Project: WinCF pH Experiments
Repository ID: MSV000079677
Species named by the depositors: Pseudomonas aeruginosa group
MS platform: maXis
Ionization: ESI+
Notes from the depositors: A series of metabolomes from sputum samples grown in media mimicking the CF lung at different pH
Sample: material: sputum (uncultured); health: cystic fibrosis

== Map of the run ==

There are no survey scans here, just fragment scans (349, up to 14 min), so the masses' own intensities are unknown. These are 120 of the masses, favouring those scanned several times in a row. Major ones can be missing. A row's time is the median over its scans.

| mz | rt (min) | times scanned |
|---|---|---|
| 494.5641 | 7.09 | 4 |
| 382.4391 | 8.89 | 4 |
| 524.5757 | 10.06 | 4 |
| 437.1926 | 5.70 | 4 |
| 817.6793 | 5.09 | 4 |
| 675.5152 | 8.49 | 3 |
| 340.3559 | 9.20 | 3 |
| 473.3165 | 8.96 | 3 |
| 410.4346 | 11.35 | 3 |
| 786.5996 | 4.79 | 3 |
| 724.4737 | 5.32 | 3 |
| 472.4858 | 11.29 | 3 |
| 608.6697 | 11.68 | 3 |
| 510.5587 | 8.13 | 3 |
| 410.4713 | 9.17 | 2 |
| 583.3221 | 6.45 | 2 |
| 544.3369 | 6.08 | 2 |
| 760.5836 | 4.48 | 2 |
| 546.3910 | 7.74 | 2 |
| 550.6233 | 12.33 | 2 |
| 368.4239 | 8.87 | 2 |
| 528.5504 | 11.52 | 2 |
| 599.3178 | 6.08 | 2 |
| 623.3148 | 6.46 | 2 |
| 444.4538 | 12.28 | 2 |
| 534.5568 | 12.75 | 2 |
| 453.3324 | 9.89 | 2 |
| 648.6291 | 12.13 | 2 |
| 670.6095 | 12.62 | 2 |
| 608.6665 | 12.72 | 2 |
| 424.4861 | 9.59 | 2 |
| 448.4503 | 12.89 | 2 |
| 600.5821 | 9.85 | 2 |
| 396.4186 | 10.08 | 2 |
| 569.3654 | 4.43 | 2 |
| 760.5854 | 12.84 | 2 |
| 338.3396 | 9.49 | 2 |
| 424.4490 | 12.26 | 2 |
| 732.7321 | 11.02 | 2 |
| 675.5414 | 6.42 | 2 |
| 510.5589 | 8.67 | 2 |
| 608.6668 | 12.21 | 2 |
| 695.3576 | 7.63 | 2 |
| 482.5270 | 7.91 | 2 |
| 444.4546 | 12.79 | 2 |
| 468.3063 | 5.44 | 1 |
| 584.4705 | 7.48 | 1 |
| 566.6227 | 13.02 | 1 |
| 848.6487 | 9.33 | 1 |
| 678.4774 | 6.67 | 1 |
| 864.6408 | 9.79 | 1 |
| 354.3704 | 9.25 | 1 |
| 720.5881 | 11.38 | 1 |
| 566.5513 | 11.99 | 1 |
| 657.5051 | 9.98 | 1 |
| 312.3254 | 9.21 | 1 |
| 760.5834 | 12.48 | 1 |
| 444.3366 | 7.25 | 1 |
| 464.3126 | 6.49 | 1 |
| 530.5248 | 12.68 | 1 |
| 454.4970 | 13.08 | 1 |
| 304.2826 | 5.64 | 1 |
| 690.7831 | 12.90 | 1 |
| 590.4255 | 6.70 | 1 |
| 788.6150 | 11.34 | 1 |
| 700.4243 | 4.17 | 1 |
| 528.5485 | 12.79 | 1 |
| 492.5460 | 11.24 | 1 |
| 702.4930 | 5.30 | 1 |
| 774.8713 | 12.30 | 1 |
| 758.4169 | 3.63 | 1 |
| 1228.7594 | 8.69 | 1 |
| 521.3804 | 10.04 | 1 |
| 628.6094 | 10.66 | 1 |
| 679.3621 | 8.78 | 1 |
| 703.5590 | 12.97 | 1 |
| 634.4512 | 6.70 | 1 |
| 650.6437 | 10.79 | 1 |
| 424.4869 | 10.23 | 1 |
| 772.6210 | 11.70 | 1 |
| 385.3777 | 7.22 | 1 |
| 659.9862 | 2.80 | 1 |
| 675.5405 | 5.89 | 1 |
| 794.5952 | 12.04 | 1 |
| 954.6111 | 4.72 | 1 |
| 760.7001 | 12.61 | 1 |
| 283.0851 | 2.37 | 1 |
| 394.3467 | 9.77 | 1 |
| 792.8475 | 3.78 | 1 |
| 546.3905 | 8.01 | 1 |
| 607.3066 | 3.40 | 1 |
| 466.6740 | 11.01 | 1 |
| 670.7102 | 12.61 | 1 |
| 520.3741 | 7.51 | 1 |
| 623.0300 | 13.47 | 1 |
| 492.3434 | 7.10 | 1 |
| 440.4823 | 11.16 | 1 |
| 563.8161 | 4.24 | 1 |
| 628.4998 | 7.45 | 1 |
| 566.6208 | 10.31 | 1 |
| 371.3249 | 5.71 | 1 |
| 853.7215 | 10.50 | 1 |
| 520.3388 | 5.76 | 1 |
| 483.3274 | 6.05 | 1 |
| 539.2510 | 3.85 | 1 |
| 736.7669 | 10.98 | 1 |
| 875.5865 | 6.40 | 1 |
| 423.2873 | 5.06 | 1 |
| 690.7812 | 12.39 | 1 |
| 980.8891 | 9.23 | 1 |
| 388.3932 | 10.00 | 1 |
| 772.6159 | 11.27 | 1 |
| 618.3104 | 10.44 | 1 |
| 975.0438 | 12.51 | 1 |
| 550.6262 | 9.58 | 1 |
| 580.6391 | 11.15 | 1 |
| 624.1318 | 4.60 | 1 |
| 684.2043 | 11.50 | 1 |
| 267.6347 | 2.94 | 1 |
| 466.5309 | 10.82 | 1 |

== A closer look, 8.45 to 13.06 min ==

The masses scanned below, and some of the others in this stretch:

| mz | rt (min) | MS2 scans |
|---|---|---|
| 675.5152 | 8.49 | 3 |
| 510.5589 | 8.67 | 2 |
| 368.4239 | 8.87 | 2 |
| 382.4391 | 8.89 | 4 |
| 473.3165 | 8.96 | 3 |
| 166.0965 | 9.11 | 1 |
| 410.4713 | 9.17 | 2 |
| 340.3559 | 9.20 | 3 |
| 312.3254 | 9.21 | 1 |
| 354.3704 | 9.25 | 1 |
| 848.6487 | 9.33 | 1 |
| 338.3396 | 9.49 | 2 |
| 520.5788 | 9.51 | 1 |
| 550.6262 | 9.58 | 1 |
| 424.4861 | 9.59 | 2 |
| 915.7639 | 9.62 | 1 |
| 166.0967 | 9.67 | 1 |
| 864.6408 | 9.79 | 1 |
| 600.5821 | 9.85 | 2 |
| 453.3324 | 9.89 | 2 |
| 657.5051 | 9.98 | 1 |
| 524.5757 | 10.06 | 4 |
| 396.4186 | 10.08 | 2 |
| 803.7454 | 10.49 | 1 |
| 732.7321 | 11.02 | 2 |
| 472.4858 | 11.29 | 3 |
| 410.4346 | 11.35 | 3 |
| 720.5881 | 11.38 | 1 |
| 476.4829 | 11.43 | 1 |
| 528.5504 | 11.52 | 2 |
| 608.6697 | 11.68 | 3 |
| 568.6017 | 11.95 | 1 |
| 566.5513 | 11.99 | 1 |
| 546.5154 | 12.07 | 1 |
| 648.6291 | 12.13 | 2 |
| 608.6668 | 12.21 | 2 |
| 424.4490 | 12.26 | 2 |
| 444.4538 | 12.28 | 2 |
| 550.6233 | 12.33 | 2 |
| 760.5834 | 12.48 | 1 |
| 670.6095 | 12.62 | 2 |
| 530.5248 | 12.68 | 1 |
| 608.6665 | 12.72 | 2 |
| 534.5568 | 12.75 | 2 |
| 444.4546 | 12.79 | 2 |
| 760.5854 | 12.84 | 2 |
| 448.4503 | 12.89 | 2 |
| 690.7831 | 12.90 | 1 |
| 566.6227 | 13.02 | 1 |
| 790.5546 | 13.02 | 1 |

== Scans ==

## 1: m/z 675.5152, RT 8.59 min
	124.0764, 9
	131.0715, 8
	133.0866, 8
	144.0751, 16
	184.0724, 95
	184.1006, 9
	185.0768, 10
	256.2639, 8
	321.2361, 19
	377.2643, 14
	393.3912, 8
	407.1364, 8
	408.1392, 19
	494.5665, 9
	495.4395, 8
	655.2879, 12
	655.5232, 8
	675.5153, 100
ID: Fragments with one fitting formula: 133.0866 C6H13O3+, 124.0764 C7H10NO+. No formula scored well. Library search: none.

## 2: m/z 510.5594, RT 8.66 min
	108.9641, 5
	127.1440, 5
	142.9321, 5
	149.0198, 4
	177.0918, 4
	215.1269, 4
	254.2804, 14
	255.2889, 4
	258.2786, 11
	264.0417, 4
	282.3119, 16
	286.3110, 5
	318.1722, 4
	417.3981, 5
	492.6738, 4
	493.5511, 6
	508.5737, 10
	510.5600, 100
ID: Tentative composition C34H72NO+. A better scan would help confirm this.

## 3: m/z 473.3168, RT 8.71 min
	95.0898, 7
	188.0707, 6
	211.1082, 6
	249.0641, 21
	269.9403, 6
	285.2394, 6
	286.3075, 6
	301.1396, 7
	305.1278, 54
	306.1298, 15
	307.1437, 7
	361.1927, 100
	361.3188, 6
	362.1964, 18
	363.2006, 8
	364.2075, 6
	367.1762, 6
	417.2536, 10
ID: Neutral losses: C4H8 to 417.2536. Tentative composition C31H41N2O2+. This ion alone may not settle the call.

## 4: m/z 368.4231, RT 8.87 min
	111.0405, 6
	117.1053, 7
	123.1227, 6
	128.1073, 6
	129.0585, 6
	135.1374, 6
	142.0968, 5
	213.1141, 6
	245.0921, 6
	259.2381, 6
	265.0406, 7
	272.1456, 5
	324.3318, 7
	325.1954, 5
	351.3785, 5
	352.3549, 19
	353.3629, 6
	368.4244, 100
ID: Fragments with one fitting formula: 142.0968 C6H12N3O+, 128.1073 C7H14NO+. No formula scored well. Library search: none.

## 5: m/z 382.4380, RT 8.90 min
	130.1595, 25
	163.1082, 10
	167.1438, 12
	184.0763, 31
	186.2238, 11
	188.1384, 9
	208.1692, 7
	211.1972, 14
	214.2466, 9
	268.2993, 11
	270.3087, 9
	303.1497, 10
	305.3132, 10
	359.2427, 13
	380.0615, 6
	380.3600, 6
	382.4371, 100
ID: Fragments with one fitting formula: 167.1438 C11H19O+, 130.1595 C8H20N+. No formula scored well. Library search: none.

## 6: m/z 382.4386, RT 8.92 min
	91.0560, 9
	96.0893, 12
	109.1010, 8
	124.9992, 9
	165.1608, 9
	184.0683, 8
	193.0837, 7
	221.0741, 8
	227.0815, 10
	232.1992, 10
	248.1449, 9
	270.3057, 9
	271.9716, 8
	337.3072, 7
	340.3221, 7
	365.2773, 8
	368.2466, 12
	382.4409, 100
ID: Tentative composition C26H56N+. A better scan would help confirm this.

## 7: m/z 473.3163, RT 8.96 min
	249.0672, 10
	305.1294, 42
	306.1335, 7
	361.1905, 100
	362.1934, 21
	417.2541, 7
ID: Assigned ions: 417.2541 C25H38O3P+, 361.1905 C21H30O3P+, 305.1294 C17H22O3P+, 249.0672 C13H14O3P+. C29H46O3P+; most likely C29H45O3P as [M+H]+. No structure assigned.
Possible structures for C29H45O3P [M+H]+ (probability): CC(C)(C)c1ccc(OP(C)(=O)Oc2ccc(C(C)(C)C)cc2C(C)(C)C)c(C(C)(C)C)c1 0.25; bis(2,4-ditert-butylphenyl) methyl phosphite, COP(Oc1ccc(C(C)(C)C)cc1C(C)(C)C)Oc1ccc(C(C)(C)C)cc1C(C)(C)C 0.14; Cc1cc(C(C)(C)C)c(OP(O)Oc2ccc(C(C)(C)C)cc2C(C)(C)C)c(C(C)(C)C)c1 0.11; none of these 0.50

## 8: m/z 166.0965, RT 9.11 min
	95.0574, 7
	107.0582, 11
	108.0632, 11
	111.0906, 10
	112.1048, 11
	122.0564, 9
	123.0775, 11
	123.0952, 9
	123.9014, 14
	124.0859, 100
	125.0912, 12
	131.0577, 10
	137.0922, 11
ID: Neutral losses: C2H2O to 124.0859. C8H12N3O+; most likely C8H11N3O as [M+H]+. No structure assigned. A better scan would help confirm this.
Possible structures for C8H11N3O [M+H]+ (probability): N-(4,6-dimethylpyrimidin-2-yl)acetamide, CC(=O)Nc1nc(C)cc(C)n1 0.15; none of these 0.85

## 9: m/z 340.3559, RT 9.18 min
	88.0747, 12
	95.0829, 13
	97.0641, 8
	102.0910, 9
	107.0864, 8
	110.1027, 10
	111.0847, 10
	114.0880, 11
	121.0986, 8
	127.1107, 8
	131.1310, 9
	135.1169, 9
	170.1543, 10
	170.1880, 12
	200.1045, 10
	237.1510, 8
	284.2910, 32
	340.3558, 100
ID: Tentative composition C22H46NO+. A better scan would help confirm this.

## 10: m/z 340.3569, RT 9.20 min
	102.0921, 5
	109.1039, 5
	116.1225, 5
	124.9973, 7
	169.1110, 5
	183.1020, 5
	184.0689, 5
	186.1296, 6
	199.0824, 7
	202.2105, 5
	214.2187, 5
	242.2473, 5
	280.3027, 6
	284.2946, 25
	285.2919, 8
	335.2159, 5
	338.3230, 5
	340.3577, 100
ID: Neutral losses: C4H8 to 284.2946. Fragment formulas: 284.2946 C18H38NO+, 242.2473 C15H32NO+. Tentative composition C22H46NO+.

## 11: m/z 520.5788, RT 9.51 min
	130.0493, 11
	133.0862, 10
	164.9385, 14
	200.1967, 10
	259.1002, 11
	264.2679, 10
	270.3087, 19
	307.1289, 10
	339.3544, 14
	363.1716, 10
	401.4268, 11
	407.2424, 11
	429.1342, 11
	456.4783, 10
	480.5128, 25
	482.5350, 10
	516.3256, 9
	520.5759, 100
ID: Fragments with one fitting formula: 133.0862 C6H13O3+, 130.0493 C5H8NO3+. No formula scored well. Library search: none.

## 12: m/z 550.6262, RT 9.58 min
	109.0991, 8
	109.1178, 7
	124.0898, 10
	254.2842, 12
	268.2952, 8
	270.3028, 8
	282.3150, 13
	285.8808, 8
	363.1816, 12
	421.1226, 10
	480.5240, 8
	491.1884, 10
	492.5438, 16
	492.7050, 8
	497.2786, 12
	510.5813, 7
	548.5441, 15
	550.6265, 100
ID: Tentative composition C38H80N+. A better scan would help confirm this.

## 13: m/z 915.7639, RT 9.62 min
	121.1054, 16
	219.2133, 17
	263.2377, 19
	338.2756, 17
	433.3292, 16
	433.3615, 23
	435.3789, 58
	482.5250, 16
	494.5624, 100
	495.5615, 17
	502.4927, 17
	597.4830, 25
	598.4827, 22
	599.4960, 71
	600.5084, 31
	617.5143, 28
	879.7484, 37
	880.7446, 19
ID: Fragment formulas: 879.7484 C57H99O6+, 617.5143 C39H69O5+. Tentative composition C57H103O8+. Some main peaks are unassigned, so the spectrum may be mixed.

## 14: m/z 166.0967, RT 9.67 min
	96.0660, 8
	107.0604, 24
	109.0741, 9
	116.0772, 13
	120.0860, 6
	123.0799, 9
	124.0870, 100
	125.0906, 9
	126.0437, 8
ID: Fragments: 124.0870 C6H10N3+, 107.0604 C6H7N2+. C8H12N3O+; most likely C8H11N3O as [M+H]+. No structure assigned.
Possible structures for C8H11N3O [M+H]+ (probability): N-(4,6-dimethylpyrimidin-2-yl)acetamide, CC(=O)Nc1nc(C)cc(C)n1 0.18; none of these 0.82

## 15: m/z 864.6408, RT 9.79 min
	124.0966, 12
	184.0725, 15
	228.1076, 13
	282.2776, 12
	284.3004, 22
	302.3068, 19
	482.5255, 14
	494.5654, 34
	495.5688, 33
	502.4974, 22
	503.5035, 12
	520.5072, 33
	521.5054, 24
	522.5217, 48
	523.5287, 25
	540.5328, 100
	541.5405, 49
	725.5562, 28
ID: Assigned ions: 540.5328 C34H70NO3+, 522.5217 C34H68NO2+, 520.5072 C34H66NO2+, 502.4974 C34H64NO+, 494.5654 C34H72N+, 302.3068 C18H40NO2+. C46H90NO13+; most likely C46H89NO13 as [M+H]+. No structure assigned.

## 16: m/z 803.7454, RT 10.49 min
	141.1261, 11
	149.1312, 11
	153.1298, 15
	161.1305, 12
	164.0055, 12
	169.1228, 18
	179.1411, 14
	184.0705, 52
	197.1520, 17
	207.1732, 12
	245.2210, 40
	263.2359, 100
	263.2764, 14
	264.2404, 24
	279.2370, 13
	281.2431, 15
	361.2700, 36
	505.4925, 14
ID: Fragments with one fitting formula: 169.1228 C10H17O2+. No formula scored well. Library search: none.

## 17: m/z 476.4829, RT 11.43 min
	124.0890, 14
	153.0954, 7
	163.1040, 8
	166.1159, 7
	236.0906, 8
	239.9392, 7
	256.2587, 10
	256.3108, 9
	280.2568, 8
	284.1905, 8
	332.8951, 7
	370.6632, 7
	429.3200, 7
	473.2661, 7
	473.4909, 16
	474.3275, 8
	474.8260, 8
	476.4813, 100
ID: Tentative composition C30H63NNaO+. This ion alone may not settle the call.

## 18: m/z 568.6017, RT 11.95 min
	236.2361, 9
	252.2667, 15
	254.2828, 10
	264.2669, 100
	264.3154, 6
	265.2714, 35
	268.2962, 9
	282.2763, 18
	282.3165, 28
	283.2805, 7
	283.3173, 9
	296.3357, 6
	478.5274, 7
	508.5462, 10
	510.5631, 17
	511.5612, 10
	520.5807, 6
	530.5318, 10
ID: Assigned ions: 510.5631 C34H72NO+, 282.3165 C19H40N+, 264.2669 C18H34N+, 252.2667 C17H34N+. Tentative composition C37H78NO2+.

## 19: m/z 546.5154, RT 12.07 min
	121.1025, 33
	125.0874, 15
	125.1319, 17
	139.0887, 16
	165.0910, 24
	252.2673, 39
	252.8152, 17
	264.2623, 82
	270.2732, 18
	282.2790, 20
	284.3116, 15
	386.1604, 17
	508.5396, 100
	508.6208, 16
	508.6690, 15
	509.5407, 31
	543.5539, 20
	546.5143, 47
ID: Fragments with one fitting formula: 125.1319 C9H17+. No formula scored well. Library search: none.

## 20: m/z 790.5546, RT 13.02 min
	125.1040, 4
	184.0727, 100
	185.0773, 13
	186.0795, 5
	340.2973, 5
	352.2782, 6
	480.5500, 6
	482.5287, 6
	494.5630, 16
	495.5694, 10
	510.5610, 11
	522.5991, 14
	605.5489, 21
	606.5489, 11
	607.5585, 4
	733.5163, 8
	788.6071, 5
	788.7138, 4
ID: Peaks explained: 605.5489 C39H73O4+, 494.5630 C34H72N+, 184.0727 C5H15NO4P+. A weak lead: PS 36:1, C42H80NO10P, [M+H]+.

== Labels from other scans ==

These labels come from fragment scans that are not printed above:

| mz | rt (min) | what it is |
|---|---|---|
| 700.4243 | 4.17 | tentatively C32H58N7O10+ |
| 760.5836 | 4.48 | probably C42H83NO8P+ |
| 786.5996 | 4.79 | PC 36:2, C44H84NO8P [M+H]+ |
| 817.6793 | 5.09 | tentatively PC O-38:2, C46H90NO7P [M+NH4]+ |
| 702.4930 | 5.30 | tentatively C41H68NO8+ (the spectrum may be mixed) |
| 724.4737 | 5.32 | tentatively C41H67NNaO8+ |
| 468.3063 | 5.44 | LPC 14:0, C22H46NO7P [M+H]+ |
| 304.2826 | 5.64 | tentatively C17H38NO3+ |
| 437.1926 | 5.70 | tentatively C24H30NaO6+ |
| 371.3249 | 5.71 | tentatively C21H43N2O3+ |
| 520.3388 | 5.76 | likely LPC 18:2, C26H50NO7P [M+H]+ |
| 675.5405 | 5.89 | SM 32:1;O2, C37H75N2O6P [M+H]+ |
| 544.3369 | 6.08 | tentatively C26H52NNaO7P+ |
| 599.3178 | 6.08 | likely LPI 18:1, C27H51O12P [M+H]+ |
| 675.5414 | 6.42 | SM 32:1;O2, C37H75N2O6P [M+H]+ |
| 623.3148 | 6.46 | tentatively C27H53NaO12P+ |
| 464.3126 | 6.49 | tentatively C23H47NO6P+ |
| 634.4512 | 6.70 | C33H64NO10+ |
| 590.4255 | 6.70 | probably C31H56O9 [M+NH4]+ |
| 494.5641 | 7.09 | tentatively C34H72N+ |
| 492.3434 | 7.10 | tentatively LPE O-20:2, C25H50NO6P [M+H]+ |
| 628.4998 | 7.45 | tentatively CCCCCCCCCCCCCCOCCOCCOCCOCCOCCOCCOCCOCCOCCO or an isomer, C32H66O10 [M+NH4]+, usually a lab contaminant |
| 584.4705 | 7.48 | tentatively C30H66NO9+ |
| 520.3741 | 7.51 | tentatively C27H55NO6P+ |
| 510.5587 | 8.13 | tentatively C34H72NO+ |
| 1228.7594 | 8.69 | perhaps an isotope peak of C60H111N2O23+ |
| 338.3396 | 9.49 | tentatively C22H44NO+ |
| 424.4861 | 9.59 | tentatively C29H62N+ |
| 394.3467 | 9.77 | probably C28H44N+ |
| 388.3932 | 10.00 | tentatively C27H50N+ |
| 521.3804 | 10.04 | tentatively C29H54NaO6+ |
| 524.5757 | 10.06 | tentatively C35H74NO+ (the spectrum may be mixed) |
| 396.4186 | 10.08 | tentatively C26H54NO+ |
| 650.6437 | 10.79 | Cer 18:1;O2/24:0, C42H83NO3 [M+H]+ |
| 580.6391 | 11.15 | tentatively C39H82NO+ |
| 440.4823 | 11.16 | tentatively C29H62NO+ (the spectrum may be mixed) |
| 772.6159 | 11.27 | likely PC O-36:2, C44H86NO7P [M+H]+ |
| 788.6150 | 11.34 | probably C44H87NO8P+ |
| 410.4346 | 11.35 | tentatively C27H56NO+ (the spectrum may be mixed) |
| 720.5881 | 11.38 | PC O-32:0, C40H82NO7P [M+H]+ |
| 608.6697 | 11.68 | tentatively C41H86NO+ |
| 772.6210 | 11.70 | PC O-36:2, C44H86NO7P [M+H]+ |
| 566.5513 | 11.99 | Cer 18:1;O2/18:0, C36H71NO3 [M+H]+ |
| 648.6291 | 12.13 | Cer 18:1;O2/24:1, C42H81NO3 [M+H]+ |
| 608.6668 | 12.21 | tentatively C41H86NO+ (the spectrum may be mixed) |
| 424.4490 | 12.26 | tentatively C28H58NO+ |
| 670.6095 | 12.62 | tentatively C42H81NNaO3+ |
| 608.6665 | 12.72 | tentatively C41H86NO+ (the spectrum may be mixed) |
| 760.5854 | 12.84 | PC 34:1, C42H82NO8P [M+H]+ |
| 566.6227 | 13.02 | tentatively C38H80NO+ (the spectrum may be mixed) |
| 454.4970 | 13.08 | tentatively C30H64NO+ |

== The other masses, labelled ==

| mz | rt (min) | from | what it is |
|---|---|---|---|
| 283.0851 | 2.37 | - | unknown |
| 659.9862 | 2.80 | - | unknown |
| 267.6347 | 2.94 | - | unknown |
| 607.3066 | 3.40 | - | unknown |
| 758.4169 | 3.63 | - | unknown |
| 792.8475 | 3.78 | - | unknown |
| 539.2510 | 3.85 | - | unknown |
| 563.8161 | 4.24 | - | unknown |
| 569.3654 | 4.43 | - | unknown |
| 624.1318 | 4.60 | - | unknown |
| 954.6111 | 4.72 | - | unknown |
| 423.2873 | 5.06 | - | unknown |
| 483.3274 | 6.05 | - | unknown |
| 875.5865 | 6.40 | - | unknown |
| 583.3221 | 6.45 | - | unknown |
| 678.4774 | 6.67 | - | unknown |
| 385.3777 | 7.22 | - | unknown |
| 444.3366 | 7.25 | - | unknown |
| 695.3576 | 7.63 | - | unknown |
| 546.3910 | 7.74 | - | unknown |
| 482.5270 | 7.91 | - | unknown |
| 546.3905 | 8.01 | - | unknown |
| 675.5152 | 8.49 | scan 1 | unknown |
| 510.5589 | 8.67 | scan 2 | tentatively C34H72NO+ |
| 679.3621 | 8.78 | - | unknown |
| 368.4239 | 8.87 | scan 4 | unknown |
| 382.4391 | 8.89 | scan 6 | tentatively C26H56N+ |
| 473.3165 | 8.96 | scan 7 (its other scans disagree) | probably C29H45O3P [M+H]+ |
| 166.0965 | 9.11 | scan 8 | probably C8H11N3O [M+H]+ |
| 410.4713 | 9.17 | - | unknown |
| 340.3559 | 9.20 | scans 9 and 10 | tentatively C22H46NO+ |
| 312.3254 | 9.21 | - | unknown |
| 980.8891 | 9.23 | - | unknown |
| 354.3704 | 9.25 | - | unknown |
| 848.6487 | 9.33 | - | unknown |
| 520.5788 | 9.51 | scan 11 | unknown |
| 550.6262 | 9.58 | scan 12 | tentatively C38H80N+ |
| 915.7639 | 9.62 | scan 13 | tentatively C57H103O8+ (the spectrum may be mixed) |
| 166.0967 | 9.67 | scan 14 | probably C8H11N3O [M+H]+ |
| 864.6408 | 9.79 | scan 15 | probably C46H89NO13 [M+H]+ |
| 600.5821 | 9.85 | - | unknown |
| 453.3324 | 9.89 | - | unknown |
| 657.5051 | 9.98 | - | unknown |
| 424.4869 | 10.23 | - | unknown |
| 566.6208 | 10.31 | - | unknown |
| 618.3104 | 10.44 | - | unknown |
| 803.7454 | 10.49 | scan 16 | unknown |
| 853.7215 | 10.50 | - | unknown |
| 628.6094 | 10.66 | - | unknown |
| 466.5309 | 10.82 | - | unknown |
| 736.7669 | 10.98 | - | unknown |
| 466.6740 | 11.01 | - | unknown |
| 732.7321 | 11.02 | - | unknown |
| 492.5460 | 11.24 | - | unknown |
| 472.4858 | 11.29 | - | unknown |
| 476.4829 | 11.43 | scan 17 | tentatively C30H63NNaO+ |
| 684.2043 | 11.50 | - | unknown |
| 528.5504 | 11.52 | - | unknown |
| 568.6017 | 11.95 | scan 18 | tentatively C37H78NO2+ |
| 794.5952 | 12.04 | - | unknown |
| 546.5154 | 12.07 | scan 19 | unknown |
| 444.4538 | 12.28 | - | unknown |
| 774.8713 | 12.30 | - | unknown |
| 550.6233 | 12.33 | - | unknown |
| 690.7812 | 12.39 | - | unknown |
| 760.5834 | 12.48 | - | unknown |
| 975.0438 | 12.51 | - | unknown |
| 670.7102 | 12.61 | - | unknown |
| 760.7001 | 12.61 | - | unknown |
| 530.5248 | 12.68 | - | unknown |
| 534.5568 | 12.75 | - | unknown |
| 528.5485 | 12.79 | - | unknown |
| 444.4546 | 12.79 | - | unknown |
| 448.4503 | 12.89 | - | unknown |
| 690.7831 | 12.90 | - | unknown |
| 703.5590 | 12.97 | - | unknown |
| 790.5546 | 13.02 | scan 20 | tentatively PS 36:1, C42H80NO10P [M+H]+ |
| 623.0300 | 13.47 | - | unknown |